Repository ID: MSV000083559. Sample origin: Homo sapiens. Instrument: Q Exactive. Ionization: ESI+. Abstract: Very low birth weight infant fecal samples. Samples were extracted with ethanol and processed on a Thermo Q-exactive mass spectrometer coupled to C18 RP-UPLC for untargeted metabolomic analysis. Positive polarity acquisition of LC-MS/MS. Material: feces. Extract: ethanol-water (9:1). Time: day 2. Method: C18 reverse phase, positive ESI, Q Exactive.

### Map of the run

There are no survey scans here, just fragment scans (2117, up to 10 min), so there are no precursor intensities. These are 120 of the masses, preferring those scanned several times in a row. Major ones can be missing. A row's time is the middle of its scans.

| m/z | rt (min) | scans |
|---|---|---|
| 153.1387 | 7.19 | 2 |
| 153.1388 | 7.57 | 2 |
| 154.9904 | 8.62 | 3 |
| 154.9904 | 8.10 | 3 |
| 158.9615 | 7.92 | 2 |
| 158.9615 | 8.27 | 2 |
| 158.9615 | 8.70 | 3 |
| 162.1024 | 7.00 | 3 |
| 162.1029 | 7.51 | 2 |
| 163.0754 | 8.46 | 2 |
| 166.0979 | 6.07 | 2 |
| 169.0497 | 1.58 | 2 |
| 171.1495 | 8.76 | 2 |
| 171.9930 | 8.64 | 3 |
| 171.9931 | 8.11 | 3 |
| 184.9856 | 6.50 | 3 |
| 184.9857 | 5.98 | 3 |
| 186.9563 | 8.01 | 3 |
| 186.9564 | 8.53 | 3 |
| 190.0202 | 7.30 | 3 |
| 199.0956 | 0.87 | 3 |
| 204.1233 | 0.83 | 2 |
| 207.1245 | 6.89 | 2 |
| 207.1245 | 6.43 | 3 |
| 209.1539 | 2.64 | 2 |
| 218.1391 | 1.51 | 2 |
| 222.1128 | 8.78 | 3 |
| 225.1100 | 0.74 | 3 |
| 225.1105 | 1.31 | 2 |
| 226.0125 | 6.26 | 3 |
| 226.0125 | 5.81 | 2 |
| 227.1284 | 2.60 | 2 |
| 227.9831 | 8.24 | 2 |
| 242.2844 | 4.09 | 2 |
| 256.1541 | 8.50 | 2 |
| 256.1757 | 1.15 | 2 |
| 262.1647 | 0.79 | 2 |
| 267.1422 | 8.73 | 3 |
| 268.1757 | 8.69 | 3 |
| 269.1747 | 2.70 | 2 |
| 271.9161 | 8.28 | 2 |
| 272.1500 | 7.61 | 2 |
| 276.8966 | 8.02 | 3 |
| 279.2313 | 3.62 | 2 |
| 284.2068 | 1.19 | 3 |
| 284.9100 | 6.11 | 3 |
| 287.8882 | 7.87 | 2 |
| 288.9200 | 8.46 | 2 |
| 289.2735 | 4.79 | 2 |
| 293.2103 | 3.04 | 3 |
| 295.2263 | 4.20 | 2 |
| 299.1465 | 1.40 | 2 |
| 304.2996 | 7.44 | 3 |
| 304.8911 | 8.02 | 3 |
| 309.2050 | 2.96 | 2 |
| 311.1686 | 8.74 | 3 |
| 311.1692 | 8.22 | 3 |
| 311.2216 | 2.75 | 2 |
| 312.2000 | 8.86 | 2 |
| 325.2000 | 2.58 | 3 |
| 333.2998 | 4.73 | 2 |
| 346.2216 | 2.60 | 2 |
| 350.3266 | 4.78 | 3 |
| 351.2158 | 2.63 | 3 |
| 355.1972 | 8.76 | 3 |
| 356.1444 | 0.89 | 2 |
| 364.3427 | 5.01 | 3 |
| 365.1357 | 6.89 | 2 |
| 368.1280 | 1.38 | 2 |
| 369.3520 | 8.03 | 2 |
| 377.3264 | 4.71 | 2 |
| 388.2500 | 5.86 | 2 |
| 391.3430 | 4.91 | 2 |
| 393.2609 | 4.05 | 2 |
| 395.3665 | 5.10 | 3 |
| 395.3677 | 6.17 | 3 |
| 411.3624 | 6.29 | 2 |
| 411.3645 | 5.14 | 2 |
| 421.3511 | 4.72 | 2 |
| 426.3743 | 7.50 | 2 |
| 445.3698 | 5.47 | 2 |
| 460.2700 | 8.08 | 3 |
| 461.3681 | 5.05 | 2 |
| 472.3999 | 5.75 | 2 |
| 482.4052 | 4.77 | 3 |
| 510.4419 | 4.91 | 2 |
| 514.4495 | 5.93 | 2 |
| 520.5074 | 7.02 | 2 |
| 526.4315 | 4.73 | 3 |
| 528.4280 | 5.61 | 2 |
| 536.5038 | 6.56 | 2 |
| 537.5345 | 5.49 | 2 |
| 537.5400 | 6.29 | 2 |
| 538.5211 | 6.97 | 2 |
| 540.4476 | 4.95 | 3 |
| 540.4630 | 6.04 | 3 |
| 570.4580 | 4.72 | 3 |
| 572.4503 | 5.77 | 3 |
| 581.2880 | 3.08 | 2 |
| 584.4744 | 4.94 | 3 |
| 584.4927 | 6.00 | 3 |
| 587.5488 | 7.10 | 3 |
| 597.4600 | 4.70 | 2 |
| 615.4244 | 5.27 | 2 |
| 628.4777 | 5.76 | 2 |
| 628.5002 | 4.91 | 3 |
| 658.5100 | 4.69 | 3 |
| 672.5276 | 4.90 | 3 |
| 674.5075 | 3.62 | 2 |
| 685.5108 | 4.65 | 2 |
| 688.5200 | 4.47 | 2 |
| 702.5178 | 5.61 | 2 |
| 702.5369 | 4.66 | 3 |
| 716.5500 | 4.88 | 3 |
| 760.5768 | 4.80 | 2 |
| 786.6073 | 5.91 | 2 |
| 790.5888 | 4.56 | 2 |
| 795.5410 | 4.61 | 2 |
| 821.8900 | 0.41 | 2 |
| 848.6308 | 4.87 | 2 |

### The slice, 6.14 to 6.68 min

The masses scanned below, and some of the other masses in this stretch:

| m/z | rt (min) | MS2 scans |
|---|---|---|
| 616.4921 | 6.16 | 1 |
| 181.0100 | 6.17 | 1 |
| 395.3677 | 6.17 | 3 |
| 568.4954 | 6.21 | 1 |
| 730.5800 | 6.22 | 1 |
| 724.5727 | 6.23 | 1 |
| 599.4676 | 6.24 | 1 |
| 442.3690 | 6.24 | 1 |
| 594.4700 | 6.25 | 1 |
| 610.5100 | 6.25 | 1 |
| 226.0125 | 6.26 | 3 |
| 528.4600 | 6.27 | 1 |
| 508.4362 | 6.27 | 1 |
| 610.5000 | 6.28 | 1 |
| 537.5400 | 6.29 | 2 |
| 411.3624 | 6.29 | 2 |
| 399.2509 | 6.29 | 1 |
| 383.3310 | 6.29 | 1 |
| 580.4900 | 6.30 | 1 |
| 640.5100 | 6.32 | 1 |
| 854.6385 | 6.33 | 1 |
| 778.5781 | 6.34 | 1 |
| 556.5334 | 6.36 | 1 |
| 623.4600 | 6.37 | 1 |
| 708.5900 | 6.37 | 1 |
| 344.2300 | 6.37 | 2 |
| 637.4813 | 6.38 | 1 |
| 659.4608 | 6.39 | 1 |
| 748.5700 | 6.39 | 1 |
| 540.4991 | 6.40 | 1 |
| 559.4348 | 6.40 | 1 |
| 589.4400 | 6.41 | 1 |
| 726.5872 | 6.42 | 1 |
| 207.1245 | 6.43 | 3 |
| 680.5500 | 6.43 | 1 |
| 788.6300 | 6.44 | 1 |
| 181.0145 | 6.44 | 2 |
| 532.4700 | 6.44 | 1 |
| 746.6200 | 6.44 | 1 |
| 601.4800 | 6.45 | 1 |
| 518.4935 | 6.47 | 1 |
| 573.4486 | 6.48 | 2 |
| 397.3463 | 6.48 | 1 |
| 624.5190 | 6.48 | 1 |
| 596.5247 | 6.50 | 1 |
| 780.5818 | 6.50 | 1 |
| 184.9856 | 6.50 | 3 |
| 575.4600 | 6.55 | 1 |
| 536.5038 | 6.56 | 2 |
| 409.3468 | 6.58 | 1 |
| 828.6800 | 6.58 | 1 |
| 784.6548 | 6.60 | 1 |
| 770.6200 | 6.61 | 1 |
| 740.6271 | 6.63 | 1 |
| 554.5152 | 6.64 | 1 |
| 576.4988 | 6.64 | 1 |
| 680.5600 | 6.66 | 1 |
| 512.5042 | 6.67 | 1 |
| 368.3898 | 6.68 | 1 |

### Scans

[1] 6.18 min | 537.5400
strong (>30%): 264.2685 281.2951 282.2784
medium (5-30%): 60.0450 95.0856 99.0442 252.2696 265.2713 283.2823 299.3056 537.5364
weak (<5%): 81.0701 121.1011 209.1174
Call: Tentative composition C34H69N2O2+. Confidence 0.63.
Structure candidates for C34H68N2O2 [M+H]+, most likely first: N-[2-(hexadecanoylamino)ethyl]hexadecanamide, CCCCCCCCCCCCCCCC(=O)NCCNC(=O)CCCCCCCCCCCCCCC: 33%; N-(2-aminoethyl)-N-hexadecanoylhexadecanamide, CCCCCCCCCCCCCCCC(=O)N(CCN)C(=O)CCCCCCCCCCCCCCC: 4%; other: 63%
Peak assignments: m/z 60.0450 C2H6NO+; m/z 81.0701 C6H9+; m/z 95.0856 C7H11+; m/z 99.0442 C5H7O2+; m/z 121.1011 C9H13+; m/z 252.2696 C17H34N+; m/z 264.2685 C18H34N+; m/z 281.2951 C18H37N2+; m/z 282.2784 C18H36NO+; m/z 299.3056 C18H39N2O+; m/z 537.5364 C34H69N2O2+ precursor

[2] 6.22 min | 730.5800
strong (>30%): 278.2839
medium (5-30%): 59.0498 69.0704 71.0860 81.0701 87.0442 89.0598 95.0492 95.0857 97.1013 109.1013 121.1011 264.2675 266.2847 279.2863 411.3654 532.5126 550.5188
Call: Ranked ion formulas (unconfirmed): C41H80NO9+, score 0.27; C48H76NO4+, score 0.11. Fragments with one fitting formula: 121.1011 C9H13+, 109.1013 C8H13+, 97.1013 C7H13+, 95.0857 C7H11+, 89.0598 C4H9O2+, 87.0442 C4H7O2+, 81.0701 C6H9+, 71.0860 C5H11+, 69.0704 C5H9+, 59.0498 C3H7O+. Possible markers: 89.0598 (polyethylene glycol unit).

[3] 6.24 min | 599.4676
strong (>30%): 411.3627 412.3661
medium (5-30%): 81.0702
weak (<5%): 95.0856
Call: Likely formula C38H62O5 ([M+H]+, ion C38H63O5+). Confidence 0.79.
Structure candidates for C38H62O5 [M+H]+, most likely first: CCC(CCC(C)C1CCC2C3C(=O)C=C4CC(OC(=O)CCCCCCCC(=O)O)CCC4(C)C3CCC12C)C(C)C (in silico): 13%; CCCCCCCCCCCCC=CC12C(=O)OC3(C)OC4(C)OC(=O)C(=CC1CCCCCCCCCCCC)C4C32: 6%; other: 81%
Peak assignments: m/z 81.0702 C6H9+; m/z 411.3627 C29H47O+

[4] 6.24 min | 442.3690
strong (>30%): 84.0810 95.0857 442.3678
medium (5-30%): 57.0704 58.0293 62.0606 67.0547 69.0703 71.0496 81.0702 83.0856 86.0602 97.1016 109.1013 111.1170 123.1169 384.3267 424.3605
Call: Likely formula C29H47NO2 ([M+H]+, ion C29H48NO2+). This scan alone may not settle the call. Confidence 0.76.
Structure candidates for C29H47NO2 [M+H]+, most likely first: COC1CCC2(C)C(CCC3C4CCC5(CC(C)=C4CC32)OC2CC(C)CNC2C5C)C1: 12%; CC(CC1CCCCN(C)C1=O)C1CCC2C3CC=C4CC(O)CCC4(C)C3CCC12C: 8%; CCN1CCCC(CC(C)C2CCC3C4CC=C5CC(O)CCC5(C)C4CCC23C)C1=O: 5%; CC1=C2CC3C(CCC4CC(C)CCC43C)C2CCC2(C1)OC1CC(C)CN(O)C1C2C: 3%; other: 72%
Peak assignments: m/z 57.0704 C4H9+; m/z 58.0293 C2H4NO+; m/z 62.0606 C2H8NO+; m/z 67.0547 C5H7+; m/z 69.0703 C5H9+; m/z 71.0496 C4H7O+; m/z 81.0702 C6H9+; m/z 83.0856 C6H11+; m/z 84.0810 C5H10N+; m/z 86.0602 C4H8NO+; m/z 95.0857 C7H11+; m/z 97.1016 C7H13+; m/z 109.1013 C8H13+; m/z 111.1170 C8H15+; m/z 123.1169 C9H15+; m/z 384.3267 C26H42NO+ (loss of C3H6O); m/z 424.3605 C29H46NO+ (loss of H2O); m/z 442.3678 C29H48NO2+ precursor

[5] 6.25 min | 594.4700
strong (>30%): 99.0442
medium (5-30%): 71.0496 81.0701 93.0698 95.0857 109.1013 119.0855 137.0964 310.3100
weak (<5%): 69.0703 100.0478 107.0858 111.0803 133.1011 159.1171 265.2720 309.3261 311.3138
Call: Ranked ion formulas (unconfirmed): C35H64NO6+, score 0.25. Fragments with one fitting formula: 119.0855 C9H11+, 109.1013 C8H13+, 95.0857 C7H11+, 93.0698 C7H9+, 81.0701 C6H9+.

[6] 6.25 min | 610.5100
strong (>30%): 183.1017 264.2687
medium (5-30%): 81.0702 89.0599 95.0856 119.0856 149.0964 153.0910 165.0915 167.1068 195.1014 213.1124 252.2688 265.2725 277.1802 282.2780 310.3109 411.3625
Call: Fragments with one fitting formula: 119.0856 C9H11+, 95.0856 C7H11+, 89.0599 C4H9O2+, 81.0702 C6H9+.

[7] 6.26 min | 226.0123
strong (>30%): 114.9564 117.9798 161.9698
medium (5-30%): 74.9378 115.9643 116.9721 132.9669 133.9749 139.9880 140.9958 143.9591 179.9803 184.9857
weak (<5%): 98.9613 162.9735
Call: Likely inorganic or metal-containing ion. Confidence 0.80.

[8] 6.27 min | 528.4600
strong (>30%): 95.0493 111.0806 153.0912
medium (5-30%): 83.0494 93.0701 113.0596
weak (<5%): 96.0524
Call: Ranked ion formulas (unconfirmed): C31H62NO5+, score 0.49. Fragments with one fitting formula: 93.0701 C7H9+.

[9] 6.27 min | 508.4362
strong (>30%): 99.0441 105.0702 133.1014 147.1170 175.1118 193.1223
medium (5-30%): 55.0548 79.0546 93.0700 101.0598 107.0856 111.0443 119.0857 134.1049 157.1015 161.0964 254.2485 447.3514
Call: Likely formula C31H54O4 ([M+NH4]+, ion C31H58NO4+). This scan alone may not settle the call. Confidence 0.77.
Peak assignments: m/z 55.0548 C4H7+; m/z 79.0546 C6H7+; m/z 93.0700 C7H9+; m/z 99.0441 C5H7O2+; m/z 101.0598 C5H9O2+; m/z 105.0702 C8H9+; m/z 107.0856 C8H11+; m/z 111.0443 C6H7O2+; m/z 119.0857 C9H11+; m/z 133.1014 C10H13+; m/z 147.1170 C11H15+; m/z 157.1015 C12H13+; m/z 161.0964 C11H13O+; m/z 175.1118 C12H15O+; m/z 193.1223 C12H17O2+; m/z 254.2485 C16H32NO+

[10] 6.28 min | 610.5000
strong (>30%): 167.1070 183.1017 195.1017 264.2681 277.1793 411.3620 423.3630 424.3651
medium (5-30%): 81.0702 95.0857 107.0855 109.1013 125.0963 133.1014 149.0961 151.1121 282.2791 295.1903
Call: Fragments with one fitting formula: 133.1014 C10H13+, 109.1013 C8H13+, 107.0855 C8H11+, 95.0857 C7H11+, 81.0702 C6H9+.

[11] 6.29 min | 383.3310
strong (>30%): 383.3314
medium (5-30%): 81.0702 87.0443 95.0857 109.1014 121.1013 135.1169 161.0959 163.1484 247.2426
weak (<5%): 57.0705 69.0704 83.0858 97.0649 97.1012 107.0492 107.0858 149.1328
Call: Tentatively 3,5-cholestadien-7-one, CC(C)CCCC(C)C1CCC2C3C(=O)C=C4C=CCCC4(C)C3CCC12C or a related isomer (C27H42O, [M+H]+). Confidence 0.51. Likely class: Steroids and steroid derivatives.
Structure candidates for C27H42O [M+H]+, most likely first: 3,5-cholestadien-7-one, CC(C)CCCC(C)C1CCC2C3C(=O)C=C4C=CCCC4(C)C3CCC12C: 41%; CC(C)CCCC(C)C1CCC2C3=CC=C4CC(=O)CCC4(C)C3CCC21C: 20%; CC(C)CCCC(C)C1CCC2C3=CC(=O)C4CC=CCC4(C)C3CCC21C: 6%; other: 33%
Peak assignments: m/z 57.0705 C4H9+; m/z 69.0704 C5H9+; m/z 81.0702 C6H9+; m/z 83.0858 C6H11+; m/z 95.0857 C7H11+; m/z 97.0649 C6H9O+; m/z 97.1012 C7H13+; m/z 107.0492 C7H7O+; m/z 107.0858 C8H11+; m/z 109.1014 C8H13+; m/z 121.1013 C9H13+; m/z 135.1169 C10H15+; m/z 149.1328 C11H17+; m/z 161.0959 C11H13O+; m/z 163.1484 C12H19+; m/z 247.2426 C18H31+; m/z 383.3314 C27H43O+ precursor

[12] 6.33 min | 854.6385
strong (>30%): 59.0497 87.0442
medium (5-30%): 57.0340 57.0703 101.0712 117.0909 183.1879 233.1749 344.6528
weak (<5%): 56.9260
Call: Fragments with one fitting formula: 101.0712 C4H9N2O+, 87.0442 C4H7O2+, 59.0497 C3H7O+, 57.0703 C4H9+, 57.0340 C3H5O+.

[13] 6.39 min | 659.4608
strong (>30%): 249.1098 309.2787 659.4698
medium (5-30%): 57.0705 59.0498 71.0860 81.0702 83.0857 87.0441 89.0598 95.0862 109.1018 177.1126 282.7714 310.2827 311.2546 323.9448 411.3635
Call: Fragments with one fitting formula: 109.1018 C8H13+, 95.0862 C7H11+, 89.0598 C4H9O2+, 87.0441 C4H7O2+, 83.0857 C6H11+, 81.0702 C6H9+, 71.0860 C5H11+, 59.0498 C3H7O+, 57.0705 C4H9+. Possible markers: 89.0598 (polyethylene glycol unit).

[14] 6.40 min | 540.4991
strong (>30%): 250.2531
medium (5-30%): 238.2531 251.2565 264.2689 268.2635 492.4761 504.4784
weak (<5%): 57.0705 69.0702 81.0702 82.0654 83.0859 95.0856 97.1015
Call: The ion is C33H66NO4+. Confidence 1.00.
Peak assignments: m/z 57.0705 C4H9+; m/z 81.0702 C6H9+; m/z 83.0859 C6H11+; m/z 95.0856 C7H11+; m/z 238.2531 C16H32N+; m/z 250.2531 C17H32N+; m/z 264.2689 C18H34N+; m/z 268.2635 C17H34NO+; m/z 492.4761 C32H62NO2+ (loss of CH4O2); m/z 504.4784 C33H62NO2+ (loss of 2 H2O)

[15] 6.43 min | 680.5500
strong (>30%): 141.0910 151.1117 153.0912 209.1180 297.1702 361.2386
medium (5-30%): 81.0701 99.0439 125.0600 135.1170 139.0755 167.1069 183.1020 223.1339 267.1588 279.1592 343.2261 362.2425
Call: Ranked ion formulas (unconfirmed): C40H74NO7+, score 0.23. Fragments with one fitting formula: 135.1170 C10H15+, 81.0701 C6H9+.

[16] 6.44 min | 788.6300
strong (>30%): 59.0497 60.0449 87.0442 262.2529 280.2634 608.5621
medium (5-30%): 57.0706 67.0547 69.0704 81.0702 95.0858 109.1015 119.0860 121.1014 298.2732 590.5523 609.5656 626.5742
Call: Likely formula C44H85NO10 ([M+H]+, ion C44H86NO10+). Confidence 0.87.
Peak assignments: m/z 57.0706 C4H9+; m/z 59.0497 C3H7O+; m/z 60.0449 C2H6NO+; m/z 67.0547 C5H7+; m/z 69.0704 C5H9+; m/z 81.0702 C6H9+; m/z 87.0442 C4H7O2+; m/z 95.0858 C7H11+; m/z 109.1015 C8H13+; m/z 119.0860 C9H11+; m/z 121.1014 C9H13+; m/z 262.2529 C18H32N+; m/z 280.2634 C18H34NO+; m/z 298.2732 C18H36NO2+; m/z 590.5523 C38H72NO3+; m/z 608.5621 C38H74NO4+; m/z 626.5742 C38H76NO5+

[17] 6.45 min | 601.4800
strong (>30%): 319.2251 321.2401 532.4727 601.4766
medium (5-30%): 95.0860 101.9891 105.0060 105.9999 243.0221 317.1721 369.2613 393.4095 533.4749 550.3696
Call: Likely formula C36H66O5 ([M+Na]+, ion C36H66NaO5+). Another ion of the same compound would help confirm this. Confidence 0.73.
Peak assignments: m/z 95.0860 C7H11+; m/z 317.1721 C17H26NaO4+; m/z 321.2401 C18H34NaO3+; m/z 369.2613 C19H38NaO5+; m/z 393.4095 C27H53O+; m/z 601.4766 C36H66NaO5+ precursor

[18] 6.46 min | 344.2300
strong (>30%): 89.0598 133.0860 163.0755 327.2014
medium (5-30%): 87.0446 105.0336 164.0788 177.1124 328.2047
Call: [M+NH4]+ of C14H30O8, probably heptaethylene glycol, OCCOCCOCCOCCOCCOCCOCCO. Confidence 0.88.
Structure candidates for C14H30O8 [M+NH4]+, most likely first: heptaethylene glycol, OCCOCCOCCOCCOCCOCCOCCO: 88%; other: 12%
Peak assignments: m/z 87.0446 C4H7O2+; m/z 89.0598 C4H9O2+ from *CCOCCO; m/z 105.0336 C7H5O+; m/z 133.0860 C6H13O3+ from *CCOCCOCCO; m/z 163.0755 C10H11O2+; m/z 177.1124 C8H17O4+ from *CCOCCOCCOCCO; m/z 327.2014 C14H31O8+ (loss of NH3)

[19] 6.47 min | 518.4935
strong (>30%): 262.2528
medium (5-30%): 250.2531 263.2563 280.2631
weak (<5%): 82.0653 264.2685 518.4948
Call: The ion is C34H64NO2+. Confidence 1.00.
Peak assignments: m/z 82.0653 C5H8N+; m/z 250.2531 C17H32N+; m/z 262.2528 C18H32N+; m/z 264.2685 C18H34N+; m/z 280.2631 C18H34NO+; m/z 518.4948 C34H64NO2+ precursor

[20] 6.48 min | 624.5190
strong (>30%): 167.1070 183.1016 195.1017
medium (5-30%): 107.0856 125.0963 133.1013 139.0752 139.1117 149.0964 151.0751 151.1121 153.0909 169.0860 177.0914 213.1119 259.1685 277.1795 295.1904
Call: Tentative composition C37H70NO6+. Confidence 0.52.
Peak assignments: m/z 107.0856 C8H11+; m/z 125.0963 C8H13O+; m/z 133.1013 C10H13+; m/z 139.0752 C8H11O2+; m/z 139.1117 C9H15O+; m/z 149.0964 C10H13O+; m/z 151.0751 C9H11O2+; m/z 151.1121 C10H15O+; m/z 153.0909 C9H13O2+; m/z 167.1070 C10H15O2+; m/z 169.0860 C9H13O3+; m/z 177.0914 C11H13O2+; m/z 183.1016 C10H15O3+; m/z 195.1017 C11H15O3+; m/z 213.1119 C11H17O4+; m/z 259.1685 C17H23O2+; m/z 277.1795 C17H25O3+; m/z 295.1904 C17H27O4+

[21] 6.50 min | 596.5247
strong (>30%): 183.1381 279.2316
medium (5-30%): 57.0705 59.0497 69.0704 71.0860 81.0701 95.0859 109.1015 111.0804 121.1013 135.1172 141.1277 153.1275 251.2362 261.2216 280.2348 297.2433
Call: Elutes with scan 17, and together they fit one molecule, C36H66O5, as [M+Na]+ there and [M+NH4]+ here. So this ion is probably C36H70NO5+.
Peak assignments: m/z 57.0705 C4H9+; m/z 59.0497 C3H7O+; m/z 69.0704 C5H9+; m/z 71.0860 C5H11+; m/z 81.0701 C6H9+; m/z 95.0859 C7H11+; m/z 109.1015 C8H13+; m/z 111.0804 C7H11O+; m/z 121.1013 C9H13+; m/z 135.1172 C10H15+; m/z 141.1277 C9H17O+; m/z 153.1275 C10H17O+; m/z 183.1381 C11H19O2+; m/z 251.2362 C17H31O+; m/z 261.2216 C18H29O+; m/z 279.2316 C18H31O2+; m/z 297.2433 C18H33O3+

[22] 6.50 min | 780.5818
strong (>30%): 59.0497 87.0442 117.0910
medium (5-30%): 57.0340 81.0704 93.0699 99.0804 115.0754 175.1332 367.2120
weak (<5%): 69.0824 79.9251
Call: Fragments with one fitting formula: 93.0699 C7H9+, 87.0442 C4H7O2+, 81.0704 C6H9+, 59.0497 C3H7O+, 57.0340 C3H5O+.

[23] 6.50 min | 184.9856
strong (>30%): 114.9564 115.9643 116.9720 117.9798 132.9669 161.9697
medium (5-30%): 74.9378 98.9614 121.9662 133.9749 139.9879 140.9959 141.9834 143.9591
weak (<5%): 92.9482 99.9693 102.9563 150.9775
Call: Likely inorganic or metal-containing ion. Confidence 0.80.

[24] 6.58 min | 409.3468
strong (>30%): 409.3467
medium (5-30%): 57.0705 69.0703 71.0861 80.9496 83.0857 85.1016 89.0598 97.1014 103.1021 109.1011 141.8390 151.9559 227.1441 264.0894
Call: The ion is C29H45O+. This scan alone may not settle the call. Confidence 0.93.
Structure candidates, most likely first: CCC(C=CC(C)C1CCC2C3CC(=O)C4=CC=CCC4(C)C3CCC12C)C(C)C as [M+H]+: 7%; CCC(C=CC(C)C1CCC2C3C(=O)C=C4C=CCCC4(C)C3CCC12C)C(C)C as [M+H]+: 5%; CCC(C=CC(C)C1CCC2C3C=CC4(OO)CC(O)CCC4(C)C3CCC12C)C(C)C as [M+H-2H2O]+: 3%; other: 85%
Peak assignments: m/z 57.0705 C4H9+; m/z 69.0703 C5H9+; m/z 71.0861 C5H11+; m/z 83.0857 C6H11+; m/z 85.1016 C6H13+; m/z 97.1014 C7H13+; m/z 109.1011 C8H13+; m/z 227.1441 C16H19O+; m/z 409.3467 C29H45O+ precursor

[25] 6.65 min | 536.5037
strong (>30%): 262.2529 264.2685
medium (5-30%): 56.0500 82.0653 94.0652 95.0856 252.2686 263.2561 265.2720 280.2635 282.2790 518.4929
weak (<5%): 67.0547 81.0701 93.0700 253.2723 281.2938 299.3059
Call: ceramide; Cer 34:2;O2; C34H65NO3; [M+H]+.
Peak assignments: m/z 56.0500 C3H6N+; m/z 81.0701 C6H9+; m/z 82.0653 C5H8N+; m/z 94.0652 C6H8N+; m/z 95.0856 C7H11+; m/z 252.2686 C17H34N+; m/z 262.2529 C18H32N+; m/z 264.2685 C18H34N+; m/z 280.2635 C18H34NO+; m/z 282.2790 C18H36NO+; m/z 518.4929 C34H64NO2+ (loss of H2O)

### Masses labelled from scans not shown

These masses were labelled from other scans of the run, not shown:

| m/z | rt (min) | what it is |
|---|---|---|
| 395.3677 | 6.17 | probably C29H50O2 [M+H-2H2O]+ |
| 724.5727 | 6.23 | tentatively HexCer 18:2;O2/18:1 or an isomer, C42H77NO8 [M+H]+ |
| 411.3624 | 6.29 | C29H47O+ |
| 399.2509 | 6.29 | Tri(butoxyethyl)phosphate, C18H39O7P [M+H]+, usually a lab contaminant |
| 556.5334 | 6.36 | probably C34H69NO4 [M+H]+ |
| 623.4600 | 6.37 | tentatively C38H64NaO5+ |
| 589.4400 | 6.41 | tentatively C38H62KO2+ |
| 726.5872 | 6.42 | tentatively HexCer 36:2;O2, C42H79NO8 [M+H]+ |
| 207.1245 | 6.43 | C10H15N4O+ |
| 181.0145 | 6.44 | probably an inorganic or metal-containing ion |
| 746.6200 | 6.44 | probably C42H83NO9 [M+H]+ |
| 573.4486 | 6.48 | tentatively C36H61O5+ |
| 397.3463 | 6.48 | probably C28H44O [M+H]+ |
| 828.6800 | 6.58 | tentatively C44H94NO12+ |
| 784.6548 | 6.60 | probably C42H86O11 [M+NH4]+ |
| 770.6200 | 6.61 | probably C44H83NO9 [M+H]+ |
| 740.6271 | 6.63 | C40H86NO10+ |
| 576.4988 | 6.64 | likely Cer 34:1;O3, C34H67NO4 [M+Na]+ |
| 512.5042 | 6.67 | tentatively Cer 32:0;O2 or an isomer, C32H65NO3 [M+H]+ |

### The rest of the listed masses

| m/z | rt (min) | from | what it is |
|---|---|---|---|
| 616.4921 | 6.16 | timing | probably [M+NH4]+ of the molecule that gives 599.4676 (C38H62O5) |
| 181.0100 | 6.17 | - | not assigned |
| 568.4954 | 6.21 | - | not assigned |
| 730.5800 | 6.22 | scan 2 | not assigned |
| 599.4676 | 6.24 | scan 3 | probably C38H62O5 [M+H]+ |
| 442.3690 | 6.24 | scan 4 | probably C29H47NO2 [M+H]+ |
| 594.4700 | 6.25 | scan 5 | not assigned |
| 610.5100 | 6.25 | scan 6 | not assigned |
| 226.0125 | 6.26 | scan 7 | probably an inorganic or metal-containing ion |
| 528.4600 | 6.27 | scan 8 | not assigned |
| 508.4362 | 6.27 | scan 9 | probably C31H54O4 [M+NH4]+ |
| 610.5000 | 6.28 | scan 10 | not assigned |
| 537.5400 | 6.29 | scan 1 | tentatively C34H69N2O2+ |
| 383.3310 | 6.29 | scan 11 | tentatively 3,5-cholestadien-7-one or an isomer, C27H42O [M+H]+ |
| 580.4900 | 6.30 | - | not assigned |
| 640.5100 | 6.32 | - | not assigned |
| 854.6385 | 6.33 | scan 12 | not assigned |
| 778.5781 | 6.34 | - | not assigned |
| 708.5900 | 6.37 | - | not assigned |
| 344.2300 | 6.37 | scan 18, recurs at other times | likely heptaethylene glycol, C14H30O8 [M+NH4]+, usually a lab contaminant (perhaps background, or a peak's tail) |
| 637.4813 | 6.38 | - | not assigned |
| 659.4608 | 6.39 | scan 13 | not assigned |
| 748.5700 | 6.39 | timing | probably [M+Na]+ of the molecule that gives 726.5872 (tentatively HexCer 36:2;O2) |
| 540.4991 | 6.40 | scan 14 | C33H66NO4+ |
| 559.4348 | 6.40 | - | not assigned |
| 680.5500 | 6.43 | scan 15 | not assigned |
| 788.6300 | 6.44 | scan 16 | probably C44H85NO10 [M+H]+ |
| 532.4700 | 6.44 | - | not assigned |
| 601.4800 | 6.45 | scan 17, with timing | probably [M+Na]+ of the molecule that gives 596.5247 (C36H66O5) |
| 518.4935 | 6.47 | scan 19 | C34H64NO2+ |
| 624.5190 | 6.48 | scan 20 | tentatively C37H70NO6+ |
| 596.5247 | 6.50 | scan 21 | probably C36H66O5 [M+NH4]+ |
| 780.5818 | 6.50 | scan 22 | not assigned |
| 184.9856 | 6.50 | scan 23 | probably an inorganic or metal-containing ion |
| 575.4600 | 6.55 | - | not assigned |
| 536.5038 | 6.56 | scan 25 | Cer 34:2;O2, C34H65NO3 [M+H]+ |
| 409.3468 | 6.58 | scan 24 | probably C29H45O+ |
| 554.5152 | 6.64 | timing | probably [M+H]+ of the molecule that gives 576.4988 (likely Cer 34:1;O3) |
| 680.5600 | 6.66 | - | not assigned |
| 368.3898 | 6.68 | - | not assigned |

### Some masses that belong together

- At 6.24 min, 2 masses probably come from one molecule, C38H62O5: 599.4676 [M+H]+ and 616.4921 [M+NH4]+.
- At 6.42 min, 2 masses probably come from one molecule, tentatively HexCer 36:2;O2 (C42H79NO8): 726.5872 [M+H]+ and 748.5700 [M+Na]+.
- At 6.50 min, 2 masses probably come from one molecule, C36H66O5: 596.5247 [M+NH4]+ and 601.4800 [M+Na]+.
- At 6.64 min, 2 masses probably come from one molecule, likely Cer 34:1;O3 (C34H67NO4): 576.4988 [M+Na]+ and 554.5152 [M+H]+.